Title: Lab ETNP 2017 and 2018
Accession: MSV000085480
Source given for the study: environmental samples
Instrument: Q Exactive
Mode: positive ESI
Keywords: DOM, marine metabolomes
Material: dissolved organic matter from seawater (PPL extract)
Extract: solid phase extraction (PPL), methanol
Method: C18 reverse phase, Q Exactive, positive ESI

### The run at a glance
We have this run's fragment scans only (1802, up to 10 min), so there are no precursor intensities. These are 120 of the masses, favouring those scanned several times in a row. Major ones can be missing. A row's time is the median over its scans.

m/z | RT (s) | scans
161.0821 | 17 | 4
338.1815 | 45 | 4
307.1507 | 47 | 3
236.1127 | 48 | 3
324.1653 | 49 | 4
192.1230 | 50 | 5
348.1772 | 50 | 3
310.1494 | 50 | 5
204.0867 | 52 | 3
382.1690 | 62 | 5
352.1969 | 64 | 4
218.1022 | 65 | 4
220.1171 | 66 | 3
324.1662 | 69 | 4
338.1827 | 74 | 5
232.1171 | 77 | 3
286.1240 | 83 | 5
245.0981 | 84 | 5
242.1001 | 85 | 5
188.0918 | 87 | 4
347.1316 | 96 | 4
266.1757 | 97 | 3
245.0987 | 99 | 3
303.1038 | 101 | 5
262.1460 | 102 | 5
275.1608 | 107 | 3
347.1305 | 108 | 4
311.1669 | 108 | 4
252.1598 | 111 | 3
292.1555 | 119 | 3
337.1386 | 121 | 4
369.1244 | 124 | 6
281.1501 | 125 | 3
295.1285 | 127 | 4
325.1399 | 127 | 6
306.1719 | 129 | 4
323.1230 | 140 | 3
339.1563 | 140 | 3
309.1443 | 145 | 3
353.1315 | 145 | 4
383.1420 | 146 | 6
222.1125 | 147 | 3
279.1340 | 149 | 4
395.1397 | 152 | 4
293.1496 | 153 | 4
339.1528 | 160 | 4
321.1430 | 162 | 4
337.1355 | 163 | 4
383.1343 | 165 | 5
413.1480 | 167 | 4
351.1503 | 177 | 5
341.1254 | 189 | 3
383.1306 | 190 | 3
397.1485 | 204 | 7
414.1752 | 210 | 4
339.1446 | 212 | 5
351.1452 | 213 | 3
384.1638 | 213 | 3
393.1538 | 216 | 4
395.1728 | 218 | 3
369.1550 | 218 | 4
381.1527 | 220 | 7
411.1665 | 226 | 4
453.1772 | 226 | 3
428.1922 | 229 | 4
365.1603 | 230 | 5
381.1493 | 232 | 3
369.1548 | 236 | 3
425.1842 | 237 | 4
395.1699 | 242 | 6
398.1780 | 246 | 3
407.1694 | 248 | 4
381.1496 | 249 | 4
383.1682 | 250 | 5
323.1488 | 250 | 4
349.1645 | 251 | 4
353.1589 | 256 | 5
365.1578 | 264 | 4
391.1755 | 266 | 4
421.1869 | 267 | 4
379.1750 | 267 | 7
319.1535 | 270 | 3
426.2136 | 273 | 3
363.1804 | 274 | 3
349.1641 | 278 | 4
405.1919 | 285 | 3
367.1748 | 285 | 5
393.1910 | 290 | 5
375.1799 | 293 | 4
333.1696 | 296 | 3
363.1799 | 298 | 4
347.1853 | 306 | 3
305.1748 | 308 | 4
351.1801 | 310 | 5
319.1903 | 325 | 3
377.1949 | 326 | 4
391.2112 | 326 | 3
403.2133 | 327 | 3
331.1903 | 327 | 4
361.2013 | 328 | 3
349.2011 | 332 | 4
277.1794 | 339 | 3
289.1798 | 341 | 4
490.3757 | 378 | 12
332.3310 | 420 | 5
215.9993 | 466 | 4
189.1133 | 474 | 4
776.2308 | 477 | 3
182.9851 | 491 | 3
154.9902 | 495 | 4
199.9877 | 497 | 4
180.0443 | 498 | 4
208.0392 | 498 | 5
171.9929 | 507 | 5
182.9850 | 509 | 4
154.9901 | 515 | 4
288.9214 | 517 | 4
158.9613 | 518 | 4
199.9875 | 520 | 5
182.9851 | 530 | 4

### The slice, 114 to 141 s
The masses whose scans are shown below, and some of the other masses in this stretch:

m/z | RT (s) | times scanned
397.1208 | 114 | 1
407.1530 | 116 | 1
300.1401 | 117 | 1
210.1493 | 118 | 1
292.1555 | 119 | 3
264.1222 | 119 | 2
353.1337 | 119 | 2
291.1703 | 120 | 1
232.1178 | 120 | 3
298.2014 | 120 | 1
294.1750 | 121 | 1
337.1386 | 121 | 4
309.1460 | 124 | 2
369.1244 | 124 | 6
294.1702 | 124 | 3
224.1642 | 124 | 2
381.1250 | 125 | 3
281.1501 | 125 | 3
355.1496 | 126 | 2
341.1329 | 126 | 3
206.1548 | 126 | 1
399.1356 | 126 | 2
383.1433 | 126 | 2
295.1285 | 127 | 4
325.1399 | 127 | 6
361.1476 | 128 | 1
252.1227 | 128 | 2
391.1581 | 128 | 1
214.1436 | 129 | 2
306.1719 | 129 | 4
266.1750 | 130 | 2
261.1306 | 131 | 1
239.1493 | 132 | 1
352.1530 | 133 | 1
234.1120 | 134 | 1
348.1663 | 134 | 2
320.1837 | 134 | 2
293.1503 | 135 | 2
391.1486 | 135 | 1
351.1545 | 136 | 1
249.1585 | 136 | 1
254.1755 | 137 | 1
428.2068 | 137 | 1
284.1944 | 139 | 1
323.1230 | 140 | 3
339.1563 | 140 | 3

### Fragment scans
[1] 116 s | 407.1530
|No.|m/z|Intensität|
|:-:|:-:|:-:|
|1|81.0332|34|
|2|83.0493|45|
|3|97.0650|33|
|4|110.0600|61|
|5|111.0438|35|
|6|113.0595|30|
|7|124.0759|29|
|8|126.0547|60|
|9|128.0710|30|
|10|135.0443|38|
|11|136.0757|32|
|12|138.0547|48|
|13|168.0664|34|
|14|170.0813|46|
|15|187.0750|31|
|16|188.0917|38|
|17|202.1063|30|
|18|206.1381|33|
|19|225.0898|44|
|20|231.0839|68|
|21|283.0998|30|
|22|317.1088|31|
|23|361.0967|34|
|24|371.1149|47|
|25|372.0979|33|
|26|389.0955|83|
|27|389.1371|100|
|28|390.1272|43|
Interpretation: Neutral losses: NH3 to 390.1272. Small ions: 170.0813 C8H12NO3+, 168.0664 C8H10NO3+, 136.0757 C8H10NO+, 128.0710 C6H10NO2+, 124.0759 C7H10NO+, 110.0600 C6H8NO+, 97.0650 C6H9O+, 83.0493 C5H7O+. Often a marker: 136.0757 (tyrosine immonium); isomers are possible.

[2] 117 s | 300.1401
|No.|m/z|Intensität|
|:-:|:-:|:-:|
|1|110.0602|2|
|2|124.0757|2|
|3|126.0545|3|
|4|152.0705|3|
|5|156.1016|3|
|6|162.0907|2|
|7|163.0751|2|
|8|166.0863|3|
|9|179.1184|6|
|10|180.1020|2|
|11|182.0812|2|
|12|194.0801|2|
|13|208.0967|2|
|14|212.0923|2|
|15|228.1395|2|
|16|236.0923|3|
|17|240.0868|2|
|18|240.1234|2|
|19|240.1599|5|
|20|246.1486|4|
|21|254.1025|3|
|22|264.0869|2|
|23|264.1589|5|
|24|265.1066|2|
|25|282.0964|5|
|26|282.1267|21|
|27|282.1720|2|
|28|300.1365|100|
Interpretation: Small ions: 124.0757 C7H10NO+, 110.0602 C6H8NO+.

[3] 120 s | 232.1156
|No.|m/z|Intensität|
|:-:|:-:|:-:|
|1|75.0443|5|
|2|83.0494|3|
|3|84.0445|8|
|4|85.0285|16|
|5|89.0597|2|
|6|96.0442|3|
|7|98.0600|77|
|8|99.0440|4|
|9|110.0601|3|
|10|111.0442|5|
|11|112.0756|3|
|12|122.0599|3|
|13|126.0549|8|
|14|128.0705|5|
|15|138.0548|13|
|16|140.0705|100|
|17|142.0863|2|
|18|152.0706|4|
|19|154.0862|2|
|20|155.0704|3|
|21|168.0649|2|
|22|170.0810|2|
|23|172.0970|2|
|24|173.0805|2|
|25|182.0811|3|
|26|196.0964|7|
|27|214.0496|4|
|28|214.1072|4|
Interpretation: Candidate ion formulas, none certain: C8H19NNaO5+, score 0.21.

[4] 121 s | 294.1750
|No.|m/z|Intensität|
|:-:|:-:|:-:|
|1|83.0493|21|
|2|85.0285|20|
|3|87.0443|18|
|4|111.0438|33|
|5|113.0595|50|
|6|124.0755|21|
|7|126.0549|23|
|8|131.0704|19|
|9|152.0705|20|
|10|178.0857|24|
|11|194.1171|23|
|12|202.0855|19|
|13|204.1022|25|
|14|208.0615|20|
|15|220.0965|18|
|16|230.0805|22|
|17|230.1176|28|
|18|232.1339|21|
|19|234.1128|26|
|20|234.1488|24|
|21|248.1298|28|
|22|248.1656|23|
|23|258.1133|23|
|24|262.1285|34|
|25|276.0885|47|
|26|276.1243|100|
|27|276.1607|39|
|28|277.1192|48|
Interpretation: Small ions: 131.0704 C6H11O3+, 87.0443 C4H7O2+, 85.0285 C4H5O2+, 83.0493 C5H7O+.

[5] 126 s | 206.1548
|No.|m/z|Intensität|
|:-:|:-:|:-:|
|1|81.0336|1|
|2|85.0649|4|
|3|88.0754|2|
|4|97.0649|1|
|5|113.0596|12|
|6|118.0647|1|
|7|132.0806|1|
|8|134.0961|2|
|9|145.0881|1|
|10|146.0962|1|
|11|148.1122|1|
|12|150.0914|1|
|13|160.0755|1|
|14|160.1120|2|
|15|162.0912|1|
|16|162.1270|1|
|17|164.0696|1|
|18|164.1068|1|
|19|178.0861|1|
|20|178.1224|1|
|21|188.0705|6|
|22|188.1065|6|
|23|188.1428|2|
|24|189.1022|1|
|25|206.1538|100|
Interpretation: Tentative composition C13H20NO+.

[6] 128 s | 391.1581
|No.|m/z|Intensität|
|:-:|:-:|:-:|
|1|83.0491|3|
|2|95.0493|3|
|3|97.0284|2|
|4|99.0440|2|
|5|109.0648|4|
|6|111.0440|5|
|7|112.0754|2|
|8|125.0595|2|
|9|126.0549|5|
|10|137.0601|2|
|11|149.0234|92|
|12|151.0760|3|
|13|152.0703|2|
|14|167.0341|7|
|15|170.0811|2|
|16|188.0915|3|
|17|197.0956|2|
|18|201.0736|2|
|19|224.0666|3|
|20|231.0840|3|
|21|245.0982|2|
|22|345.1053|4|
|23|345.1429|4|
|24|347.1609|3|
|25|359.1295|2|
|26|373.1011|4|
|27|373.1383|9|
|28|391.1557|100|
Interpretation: Small ions: 126.0549 C6H8NO2+, 111.0440 C6H7O2+.

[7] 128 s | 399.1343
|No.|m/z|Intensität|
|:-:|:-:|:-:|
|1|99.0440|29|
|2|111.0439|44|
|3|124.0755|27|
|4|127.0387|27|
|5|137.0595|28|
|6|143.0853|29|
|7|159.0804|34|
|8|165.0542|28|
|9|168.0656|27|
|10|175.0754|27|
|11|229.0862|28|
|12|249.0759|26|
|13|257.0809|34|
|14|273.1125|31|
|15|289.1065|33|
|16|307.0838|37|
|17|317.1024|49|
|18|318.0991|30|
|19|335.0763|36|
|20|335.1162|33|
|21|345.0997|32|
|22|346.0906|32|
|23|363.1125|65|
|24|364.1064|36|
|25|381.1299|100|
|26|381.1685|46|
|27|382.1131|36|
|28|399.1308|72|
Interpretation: Neutral losses: 2 H2O to 363.1125. Small ions: 168.0656 C8H10NO3+, 143.0853 C11H11+, 99.0440 C5H7O2+.

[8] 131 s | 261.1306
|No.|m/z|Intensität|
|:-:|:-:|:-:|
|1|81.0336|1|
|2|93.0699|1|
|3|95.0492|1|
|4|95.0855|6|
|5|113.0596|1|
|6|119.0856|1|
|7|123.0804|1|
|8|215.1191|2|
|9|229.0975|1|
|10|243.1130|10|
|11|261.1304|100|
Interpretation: The ion is C10H22NaO6+. Another ion of the same compound would help confirm this.

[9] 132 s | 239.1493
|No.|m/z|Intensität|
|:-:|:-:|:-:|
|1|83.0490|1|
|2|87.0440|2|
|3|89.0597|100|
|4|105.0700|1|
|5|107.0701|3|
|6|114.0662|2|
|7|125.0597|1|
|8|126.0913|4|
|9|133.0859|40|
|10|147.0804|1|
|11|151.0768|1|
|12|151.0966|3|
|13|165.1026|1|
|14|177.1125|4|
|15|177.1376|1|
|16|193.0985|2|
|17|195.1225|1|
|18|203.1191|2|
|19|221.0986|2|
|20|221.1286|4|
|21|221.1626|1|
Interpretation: [M+H]+ of C10H22O6, probably pentaethylene glycol, OCCOCCOCCOCCOCCO.
Peak formulas, by exact mass:
  89.0597 C4H9O2+ from *CCOCCO
  133.0859 C6H13O3+ from *CCOCCOCCO
  177.1125 C8H17O4+ from *CCOCCOCCOCCO
Structure candidates for C10H22O6 [M+H]+, most likely first:
  pentaethylene glycol, OCCOCCOCCOCCOCCO 84%
  other 16%

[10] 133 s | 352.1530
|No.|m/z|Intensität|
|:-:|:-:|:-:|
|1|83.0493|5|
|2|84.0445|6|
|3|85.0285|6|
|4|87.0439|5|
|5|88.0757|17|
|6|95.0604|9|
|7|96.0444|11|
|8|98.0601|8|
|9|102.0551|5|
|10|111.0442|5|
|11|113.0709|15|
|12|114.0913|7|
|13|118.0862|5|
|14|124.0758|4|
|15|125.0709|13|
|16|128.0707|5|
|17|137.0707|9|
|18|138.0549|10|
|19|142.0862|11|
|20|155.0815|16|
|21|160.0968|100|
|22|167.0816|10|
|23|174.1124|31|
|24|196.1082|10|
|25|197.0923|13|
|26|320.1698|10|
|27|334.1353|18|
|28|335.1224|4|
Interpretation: Candidate ion formulas, none certain: C13H26N3O6S+, score 0.24. Small ions: 167.0816 C8H11N2O2+, 160.0968 C7H14NO3+, 155.0815 C7H11N2O2+, 142.0862 C7H12NO2+, 138.0549 C7H8NO2+, 125.0709 C6H9N2O+, 114.0913 C6H12NO+, 113.0709 C5H9N2O+, 111.0442 C6H7O2+, 98.0601 C5H8NO+, 96.0444 C5H6NO+, 95.0604 C5H7N2+, 88.0757 C4H10NO+, 85.0285 C4H5O2+, 84.0445 C4H6NO+, 83.0493 C5H7O+.

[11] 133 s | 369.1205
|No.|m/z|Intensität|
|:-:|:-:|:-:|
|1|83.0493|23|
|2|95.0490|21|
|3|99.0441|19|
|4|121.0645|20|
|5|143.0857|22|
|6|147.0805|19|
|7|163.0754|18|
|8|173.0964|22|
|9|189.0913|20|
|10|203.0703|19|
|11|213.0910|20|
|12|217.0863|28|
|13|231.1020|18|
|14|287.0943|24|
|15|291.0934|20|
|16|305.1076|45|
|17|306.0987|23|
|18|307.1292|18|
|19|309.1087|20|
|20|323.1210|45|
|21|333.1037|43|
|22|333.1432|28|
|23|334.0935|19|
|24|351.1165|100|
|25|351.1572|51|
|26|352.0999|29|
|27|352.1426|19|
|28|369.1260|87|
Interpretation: Neutral losses: HCl to 333.1432. Small ions: 143.0857 C11H11+, 99.0441 C5H7O2+, 83.0493 C5H7O+.

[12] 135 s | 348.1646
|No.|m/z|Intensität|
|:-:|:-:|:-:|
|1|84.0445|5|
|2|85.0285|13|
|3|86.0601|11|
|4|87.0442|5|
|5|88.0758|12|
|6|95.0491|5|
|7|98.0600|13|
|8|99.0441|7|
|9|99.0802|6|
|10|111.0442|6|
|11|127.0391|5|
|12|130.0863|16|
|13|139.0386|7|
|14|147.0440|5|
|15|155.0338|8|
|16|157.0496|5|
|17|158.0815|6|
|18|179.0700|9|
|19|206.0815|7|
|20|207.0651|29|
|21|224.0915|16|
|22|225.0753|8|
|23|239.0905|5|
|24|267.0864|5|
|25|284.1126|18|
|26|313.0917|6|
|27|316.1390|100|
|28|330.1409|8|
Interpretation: Ion C15H26NO8+, likely [M+H]+ of C15H25NO8; structure open.
Peak formulas, by exact mass:
  84.0445 C4H6NO+
  85.0285 C4H5O2+
  86.0601 C4H8NO+
  87.0442 C4H7O2+
  88.0758 C4H10NO+
  95.0491 C6H7O+
  98.0600 C5H8NO+
  99.0441 C5H7O2+
  99.0802 C6H11O+
  111.0442 C6H7O2+
  127.0391 C6H7O3+
  130.0863 C6H12NO2+
  139.0386 C7H7O3+
  147.0440 C9H7O2+
  155.0338 C7H7O4+
  157.0496 C7H9O4+
  158.0815 C7H12NO3+
  179.0700 C10H11O3+
  239.0905 C12H15O5+
  267.0864 C13H15O6+
  284.1126 C13H18NO6+
  316.1390 C14H22NO7+

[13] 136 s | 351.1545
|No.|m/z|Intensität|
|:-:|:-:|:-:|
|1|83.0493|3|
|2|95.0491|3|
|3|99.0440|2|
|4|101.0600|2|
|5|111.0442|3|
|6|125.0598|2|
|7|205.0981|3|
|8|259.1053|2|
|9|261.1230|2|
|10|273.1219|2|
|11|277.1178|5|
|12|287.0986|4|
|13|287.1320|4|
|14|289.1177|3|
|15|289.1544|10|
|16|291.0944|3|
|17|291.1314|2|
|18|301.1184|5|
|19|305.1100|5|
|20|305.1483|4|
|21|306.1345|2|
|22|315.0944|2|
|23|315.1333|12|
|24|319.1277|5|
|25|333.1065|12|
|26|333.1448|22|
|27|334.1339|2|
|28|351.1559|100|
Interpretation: Ion C17H23N2O6+, likely [M+H]+ of C17H22N2O6; structure open.
Peak formulas, by exact mass:
  83.0493 C5H7O+
  95.0491 C6H7O+
  99.0440 C5H7O2+
  101.0600 C5H9O2+
  111.0442 C6H7O2+
  125.0598 C7H9O2+
  205.0981 C11H13N2O2+
  261.1230 C14H17N2O3+
  273.1219 C12H19NO6+•
  277.1178 C14H17N2O4+
  289.1177 C15H17N2O4+
  289.1544 C16H21N2O3+
  301.1184 C16H17N2O4+
  305.1483 C16H21N2O4+
  306.1345 C16H20NO5+
  315.1333 C17H19N2O4+
  319.1277 C16H19N2O5+
  333.1448 C17H21N2O5+
  351.1559 C17H23N2O6+ precursor

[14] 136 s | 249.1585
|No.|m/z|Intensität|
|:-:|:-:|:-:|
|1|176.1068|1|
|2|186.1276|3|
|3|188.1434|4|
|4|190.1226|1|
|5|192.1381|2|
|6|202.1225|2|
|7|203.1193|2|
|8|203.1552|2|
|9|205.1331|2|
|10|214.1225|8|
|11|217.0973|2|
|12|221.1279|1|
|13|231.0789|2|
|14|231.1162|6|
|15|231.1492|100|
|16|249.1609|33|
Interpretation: Ion C14H21N2O2+, likely [M+H]+ of C14H20N2O2; structure open.
Peak formulas, by exact mass:
  188.1434 C13H18N+
  214.1225 C14H16NO+
  231.1492 C14H19N2O+
  249.1609 C14H21N2O2+ precursor

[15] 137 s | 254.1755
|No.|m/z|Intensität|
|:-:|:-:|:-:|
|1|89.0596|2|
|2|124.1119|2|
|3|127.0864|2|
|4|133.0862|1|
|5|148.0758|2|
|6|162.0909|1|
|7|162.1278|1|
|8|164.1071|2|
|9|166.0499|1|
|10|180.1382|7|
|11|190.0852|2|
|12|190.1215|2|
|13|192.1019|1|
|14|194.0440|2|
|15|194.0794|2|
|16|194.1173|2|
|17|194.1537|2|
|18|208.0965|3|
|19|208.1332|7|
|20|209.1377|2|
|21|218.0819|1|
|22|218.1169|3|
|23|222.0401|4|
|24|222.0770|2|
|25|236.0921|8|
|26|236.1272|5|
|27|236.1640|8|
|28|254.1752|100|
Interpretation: The ion is C14H24NO3+.
Peak formulas, by exact mass:
  124.1119 C8H14N+
  162.1278 C11H16N+
  164.1071 C10H14NO+
  180.1382 C11H18NO+
  192.1019 C11H14NO2+
  194.1173 C11H16NO2+
  194.1537 C12H20NO+
  208.1332 C12H18NO2+
  236.1640 C14H22NO2+
  254.1752 C14H24NO3+ precursor

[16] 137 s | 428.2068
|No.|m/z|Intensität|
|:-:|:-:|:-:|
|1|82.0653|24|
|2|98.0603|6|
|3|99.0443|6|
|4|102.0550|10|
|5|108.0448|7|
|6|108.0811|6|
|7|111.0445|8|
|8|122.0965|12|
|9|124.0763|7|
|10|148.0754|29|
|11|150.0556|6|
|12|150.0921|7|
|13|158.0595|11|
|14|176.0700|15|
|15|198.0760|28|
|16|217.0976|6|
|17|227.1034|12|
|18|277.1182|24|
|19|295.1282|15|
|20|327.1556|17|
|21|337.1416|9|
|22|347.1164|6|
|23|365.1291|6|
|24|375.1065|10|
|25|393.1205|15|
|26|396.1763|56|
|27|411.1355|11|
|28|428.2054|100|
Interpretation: Small ions: 150.0921 C9H12NO+, 124.0763 C7H10NO+, 122.0965 C8H12N+, 111.0445 C6H7O2+, 108.0811 C7H10N+, 108.0448 C6H6NO+, 102.0550 C4H8NO2+, 99.0443 C5H7O2+, 98.0603 C5H8NO+, 82.0653 C5H8N+.

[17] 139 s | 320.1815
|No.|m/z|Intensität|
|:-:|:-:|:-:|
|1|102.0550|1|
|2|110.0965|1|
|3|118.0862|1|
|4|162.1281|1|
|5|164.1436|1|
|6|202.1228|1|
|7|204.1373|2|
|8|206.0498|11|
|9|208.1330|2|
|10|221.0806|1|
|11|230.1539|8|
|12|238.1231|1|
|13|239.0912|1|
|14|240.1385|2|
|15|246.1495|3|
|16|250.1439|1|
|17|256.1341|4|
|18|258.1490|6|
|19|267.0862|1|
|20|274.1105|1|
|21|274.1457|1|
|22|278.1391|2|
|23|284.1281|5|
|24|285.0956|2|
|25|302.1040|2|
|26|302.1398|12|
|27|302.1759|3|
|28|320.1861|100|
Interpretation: Small ions: 164.1436 C11H18N+, 118.0862 C5H12NO2+, 110.0965 C7H12N+, 102.0550 C4H8NO2+.

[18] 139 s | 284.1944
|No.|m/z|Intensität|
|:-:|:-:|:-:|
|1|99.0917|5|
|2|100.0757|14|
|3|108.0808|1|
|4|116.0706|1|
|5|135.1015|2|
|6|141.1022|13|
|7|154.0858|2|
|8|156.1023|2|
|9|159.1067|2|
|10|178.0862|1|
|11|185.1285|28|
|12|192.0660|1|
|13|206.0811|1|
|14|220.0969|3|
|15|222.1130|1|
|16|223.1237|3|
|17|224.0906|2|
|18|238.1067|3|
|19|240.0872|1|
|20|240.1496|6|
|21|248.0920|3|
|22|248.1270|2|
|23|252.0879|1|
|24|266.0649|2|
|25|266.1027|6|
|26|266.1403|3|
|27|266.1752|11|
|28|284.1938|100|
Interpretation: Small ions: 135.1015 C6H15O3+, 100.0757 C5H10NO+, 99.0917 C5H11N2+.

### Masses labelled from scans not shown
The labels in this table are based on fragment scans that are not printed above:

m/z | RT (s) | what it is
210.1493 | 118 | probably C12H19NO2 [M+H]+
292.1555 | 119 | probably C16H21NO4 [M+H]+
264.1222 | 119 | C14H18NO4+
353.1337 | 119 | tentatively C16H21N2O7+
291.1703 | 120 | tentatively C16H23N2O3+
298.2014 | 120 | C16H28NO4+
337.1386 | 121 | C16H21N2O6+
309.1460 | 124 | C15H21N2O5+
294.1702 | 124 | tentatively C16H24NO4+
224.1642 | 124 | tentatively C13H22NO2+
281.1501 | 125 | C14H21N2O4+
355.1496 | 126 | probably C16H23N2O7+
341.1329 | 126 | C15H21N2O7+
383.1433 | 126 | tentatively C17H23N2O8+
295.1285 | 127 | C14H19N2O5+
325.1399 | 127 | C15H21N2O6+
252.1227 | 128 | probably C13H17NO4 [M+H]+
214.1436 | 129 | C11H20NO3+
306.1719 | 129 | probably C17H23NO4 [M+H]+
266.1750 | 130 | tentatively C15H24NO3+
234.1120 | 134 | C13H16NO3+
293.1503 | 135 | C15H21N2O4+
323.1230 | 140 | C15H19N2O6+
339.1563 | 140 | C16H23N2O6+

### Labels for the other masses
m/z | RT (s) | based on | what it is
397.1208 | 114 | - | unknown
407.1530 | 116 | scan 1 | unknown
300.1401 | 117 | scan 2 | unknown
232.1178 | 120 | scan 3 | unknown
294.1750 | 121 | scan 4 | unknown
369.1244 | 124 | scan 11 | unknown
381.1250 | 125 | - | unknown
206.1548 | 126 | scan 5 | tentatively C13H20NO+
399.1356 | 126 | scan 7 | unknown
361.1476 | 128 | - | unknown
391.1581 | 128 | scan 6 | unknown
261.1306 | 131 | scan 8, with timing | probably [M+Na]+ of the molecule that gives 239.1493 (likely pentaethylene glycol), usually a lab contaminant
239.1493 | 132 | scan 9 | likely pentaethylene glycol, C10H22O6 [M+H]+, usually a lab contaminant
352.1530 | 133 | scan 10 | unknown
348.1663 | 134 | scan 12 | probably C15H25NO8 [M+H]+
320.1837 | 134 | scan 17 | unknown
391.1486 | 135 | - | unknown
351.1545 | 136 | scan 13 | probably C17H22N2O6 [M+H]+
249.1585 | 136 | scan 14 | probably C14H20N2O2 [M+H]+
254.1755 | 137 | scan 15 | C14H24NO3+
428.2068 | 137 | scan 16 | unknown
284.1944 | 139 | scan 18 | unknown

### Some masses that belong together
- At 132 s, 2 masses probably come from one molecule, likely pentaethylene glycol (C10H22O6), usually a lab contaminant: 239.1493 [M+H]+ and 261.1306 [M+Na]+.